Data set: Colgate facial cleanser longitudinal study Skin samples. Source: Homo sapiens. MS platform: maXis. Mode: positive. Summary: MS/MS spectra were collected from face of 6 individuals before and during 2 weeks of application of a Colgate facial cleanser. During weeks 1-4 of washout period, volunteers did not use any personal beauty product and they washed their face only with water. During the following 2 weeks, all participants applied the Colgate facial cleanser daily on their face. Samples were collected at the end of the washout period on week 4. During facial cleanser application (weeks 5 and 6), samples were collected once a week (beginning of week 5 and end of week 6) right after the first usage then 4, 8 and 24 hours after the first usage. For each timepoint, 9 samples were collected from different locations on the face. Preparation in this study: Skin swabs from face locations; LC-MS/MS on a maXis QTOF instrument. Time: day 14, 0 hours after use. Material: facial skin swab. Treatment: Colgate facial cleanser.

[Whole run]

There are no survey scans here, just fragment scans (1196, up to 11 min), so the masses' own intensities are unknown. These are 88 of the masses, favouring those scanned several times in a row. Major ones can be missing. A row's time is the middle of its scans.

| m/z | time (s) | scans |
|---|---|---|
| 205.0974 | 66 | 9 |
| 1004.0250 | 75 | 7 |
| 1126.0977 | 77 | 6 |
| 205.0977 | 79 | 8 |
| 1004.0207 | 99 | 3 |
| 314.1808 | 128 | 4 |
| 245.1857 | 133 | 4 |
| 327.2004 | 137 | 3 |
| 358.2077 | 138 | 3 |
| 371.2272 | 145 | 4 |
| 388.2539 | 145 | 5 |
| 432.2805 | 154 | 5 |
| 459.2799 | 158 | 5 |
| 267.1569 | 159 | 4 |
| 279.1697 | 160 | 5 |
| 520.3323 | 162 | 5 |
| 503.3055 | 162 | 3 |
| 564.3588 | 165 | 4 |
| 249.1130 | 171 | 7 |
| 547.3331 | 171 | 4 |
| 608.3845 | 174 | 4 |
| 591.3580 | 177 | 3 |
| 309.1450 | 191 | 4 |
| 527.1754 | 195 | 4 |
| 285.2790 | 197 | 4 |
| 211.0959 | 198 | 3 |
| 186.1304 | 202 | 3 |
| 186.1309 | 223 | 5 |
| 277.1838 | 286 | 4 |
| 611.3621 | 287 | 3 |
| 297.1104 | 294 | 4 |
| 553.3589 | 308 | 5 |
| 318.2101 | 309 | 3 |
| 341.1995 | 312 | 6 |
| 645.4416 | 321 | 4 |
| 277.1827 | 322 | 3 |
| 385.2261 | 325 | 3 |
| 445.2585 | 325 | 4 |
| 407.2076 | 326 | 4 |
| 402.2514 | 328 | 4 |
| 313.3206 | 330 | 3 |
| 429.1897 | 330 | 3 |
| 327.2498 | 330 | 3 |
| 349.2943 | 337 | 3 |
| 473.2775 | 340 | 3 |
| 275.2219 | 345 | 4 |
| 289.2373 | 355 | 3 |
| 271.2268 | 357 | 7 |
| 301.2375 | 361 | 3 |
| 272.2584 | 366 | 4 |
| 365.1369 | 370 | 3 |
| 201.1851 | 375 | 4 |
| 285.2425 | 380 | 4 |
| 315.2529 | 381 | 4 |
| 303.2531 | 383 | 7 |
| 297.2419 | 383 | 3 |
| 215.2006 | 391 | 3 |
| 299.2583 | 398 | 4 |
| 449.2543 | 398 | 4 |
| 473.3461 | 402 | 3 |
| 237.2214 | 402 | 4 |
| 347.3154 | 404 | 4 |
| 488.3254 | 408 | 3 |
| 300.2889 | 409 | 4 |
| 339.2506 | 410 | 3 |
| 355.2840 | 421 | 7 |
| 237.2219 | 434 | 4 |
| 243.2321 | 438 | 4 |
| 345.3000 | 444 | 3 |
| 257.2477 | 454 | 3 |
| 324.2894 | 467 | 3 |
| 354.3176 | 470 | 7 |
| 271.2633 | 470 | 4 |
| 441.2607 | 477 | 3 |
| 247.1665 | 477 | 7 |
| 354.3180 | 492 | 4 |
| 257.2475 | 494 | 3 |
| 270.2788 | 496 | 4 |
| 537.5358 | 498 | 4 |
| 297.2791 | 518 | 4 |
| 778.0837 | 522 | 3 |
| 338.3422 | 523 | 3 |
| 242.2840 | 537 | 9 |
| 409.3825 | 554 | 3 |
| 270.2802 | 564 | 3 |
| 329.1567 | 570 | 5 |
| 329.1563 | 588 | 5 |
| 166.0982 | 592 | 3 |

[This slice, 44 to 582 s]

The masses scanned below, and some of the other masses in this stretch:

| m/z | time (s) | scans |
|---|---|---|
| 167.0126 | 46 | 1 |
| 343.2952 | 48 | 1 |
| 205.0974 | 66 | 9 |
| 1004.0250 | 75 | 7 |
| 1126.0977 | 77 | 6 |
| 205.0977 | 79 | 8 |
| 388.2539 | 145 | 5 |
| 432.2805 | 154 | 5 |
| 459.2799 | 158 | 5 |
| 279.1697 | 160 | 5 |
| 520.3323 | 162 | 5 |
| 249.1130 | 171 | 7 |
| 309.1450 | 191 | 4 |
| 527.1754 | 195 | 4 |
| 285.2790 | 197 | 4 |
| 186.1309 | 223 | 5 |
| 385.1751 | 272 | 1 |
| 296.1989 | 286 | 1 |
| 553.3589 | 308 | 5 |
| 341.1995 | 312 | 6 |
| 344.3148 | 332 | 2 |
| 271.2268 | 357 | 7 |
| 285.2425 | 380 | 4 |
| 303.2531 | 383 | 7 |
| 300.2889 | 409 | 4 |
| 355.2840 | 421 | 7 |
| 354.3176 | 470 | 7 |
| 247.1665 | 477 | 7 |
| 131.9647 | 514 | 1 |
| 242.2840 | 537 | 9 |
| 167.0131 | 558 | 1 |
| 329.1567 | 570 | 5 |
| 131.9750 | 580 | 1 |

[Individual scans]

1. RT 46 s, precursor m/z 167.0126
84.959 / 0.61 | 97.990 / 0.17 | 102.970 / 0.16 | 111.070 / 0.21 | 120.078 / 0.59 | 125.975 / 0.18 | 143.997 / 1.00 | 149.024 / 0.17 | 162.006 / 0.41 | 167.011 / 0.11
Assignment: Reads as inorganic or metal-containing ion. This scan alone may not settle the call.

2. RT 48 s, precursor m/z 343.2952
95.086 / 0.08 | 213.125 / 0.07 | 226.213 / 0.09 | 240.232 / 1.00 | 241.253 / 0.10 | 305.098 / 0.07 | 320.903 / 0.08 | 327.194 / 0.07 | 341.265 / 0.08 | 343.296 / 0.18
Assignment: Ion formula probably C19H39N2O3+. The call may need more than this one scan.
Fragment ions: 95.086 C7H11+; 240.232 C15H30NO+; 241.253 C16H33O+; 343.296 precursor

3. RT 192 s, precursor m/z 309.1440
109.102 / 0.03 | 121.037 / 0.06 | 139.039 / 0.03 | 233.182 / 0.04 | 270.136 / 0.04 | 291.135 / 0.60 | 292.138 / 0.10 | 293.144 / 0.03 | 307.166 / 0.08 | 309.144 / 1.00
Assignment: Formula candidates: C15H21N2O5+ 0.57; C13H26O6P+ 0.39. Top candidate: [M+H]+ of C15H20N2O5. If C15H21N2O5+: fragment formulas: 291.135 C15H19N2O4+, 139.039 C7H7O3+, 109.102 C8H13+.

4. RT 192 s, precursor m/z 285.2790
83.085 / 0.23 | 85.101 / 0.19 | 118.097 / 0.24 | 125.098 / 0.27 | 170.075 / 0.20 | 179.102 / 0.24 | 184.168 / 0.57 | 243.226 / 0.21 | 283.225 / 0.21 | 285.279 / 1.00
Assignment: Ion formula probably C18H37O2+. Some main peaks are unassigned, so the spectrum may be mixed.

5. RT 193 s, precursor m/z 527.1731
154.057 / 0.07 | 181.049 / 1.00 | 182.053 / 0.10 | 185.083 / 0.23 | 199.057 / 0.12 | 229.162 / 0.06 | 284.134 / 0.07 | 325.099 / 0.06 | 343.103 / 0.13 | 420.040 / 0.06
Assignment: Ion formula probably C24H31O13+.
Fragment ions: 181.049 C9H9O4+; 343.103 C15H19O9+
Candidates for C24H30O13 [M+H]+, with the chance of each: COc1cc(C(=O)OCC2OC(Oc3cc(OC)c(OC)c(OC)c3)C(O)C(O)C2O)cc(OC)c1O, p=0.14; none of these, p=0.86

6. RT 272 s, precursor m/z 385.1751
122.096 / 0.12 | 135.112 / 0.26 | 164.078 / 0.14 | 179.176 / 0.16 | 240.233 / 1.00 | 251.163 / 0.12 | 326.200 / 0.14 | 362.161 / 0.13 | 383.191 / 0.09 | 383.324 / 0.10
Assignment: Ion formula probably C21H25N2O5+. Some main peaks are unassigned, so the spectrum may be mixed.

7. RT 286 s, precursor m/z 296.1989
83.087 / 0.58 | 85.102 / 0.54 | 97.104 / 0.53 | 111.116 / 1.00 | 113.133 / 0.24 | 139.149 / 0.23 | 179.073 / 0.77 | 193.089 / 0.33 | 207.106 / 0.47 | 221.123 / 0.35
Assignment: Fragments with one fitting formula: 139.149 C10H19+, 113.133 C8H17+, 111.116 C8H15+, 85.102 C6H13+.

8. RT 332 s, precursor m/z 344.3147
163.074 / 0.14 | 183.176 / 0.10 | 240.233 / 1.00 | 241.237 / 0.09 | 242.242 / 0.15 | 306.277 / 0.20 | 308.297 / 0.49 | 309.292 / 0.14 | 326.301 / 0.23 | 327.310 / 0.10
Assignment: Likely formula C20H41NO3 ([M+H]+, ion C20H42NO3+). This scan alone may not settle the call.
Fragment ions: 240.233 C15H30NO+; 308.297 C20H38NO+ (2 H2O lost)

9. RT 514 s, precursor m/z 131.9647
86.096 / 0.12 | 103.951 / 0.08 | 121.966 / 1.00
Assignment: Reads as inorganic or metal-containing ion.

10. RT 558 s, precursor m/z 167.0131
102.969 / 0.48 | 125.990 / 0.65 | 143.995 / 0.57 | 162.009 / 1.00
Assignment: Reads as inorganic or metal-containing ion. This scan alone may not settle the call.

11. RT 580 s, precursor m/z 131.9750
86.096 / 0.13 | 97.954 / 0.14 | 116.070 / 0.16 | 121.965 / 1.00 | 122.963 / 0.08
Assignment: No confident match or formula.

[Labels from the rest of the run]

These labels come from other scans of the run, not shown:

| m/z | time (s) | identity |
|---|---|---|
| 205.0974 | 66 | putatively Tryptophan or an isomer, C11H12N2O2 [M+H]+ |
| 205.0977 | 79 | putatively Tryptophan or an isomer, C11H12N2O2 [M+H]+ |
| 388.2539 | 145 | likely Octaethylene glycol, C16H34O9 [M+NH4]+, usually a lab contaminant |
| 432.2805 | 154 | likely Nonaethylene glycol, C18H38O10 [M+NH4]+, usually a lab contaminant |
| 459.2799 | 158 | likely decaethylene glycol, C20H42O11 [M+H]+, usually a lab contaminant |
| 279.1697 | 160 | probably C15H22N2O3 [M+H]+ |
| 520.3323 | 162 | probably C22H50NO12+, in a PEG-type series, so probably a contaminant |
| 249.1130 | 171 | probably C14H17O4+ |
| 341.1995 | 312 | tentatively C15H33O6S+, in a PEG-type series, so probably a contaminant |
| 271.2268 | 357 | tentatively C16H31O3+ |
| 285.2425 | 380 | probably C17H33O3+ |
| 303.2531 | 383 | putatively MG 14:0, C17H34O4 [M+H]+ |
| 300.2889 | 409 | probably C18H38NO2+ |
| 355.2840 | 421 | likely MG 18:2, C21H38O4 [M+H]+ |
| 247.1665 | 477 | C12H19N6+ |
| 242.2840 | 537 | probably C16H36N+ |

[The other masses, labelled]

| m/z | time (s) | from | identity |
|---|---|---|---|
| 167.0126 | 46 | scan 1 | probably an inorganic or metal-containing ion |
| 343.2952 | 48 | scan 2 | tentatively C19H39N2O3+ |
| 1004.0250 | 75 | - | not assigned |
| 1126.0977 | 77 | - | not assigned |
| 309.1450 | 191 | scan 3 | not assigned |
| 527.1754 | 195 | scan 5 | tentatively C24H31O13+ |
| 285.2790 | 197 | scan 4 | tentatively C18H37O2+ (the spectrum may be mixed) |
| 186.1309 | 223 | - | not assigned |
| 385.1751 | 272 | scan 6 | tentatively C21H25N2O5+ (the spectrum may be mixed) |
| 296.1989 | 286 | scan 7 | not assigned |
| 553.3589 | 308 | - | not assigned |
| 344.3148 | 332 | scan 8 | probably C20H41NO3 [M+H]+ |
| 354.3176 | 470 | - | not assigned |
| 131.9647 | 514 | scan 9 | probably an inorganic or metal-containing ion |
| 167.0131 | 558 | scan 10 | probably an inorganic or metal-containing ion |
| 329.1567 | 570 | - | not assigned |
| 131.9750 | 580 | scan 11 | not assigned |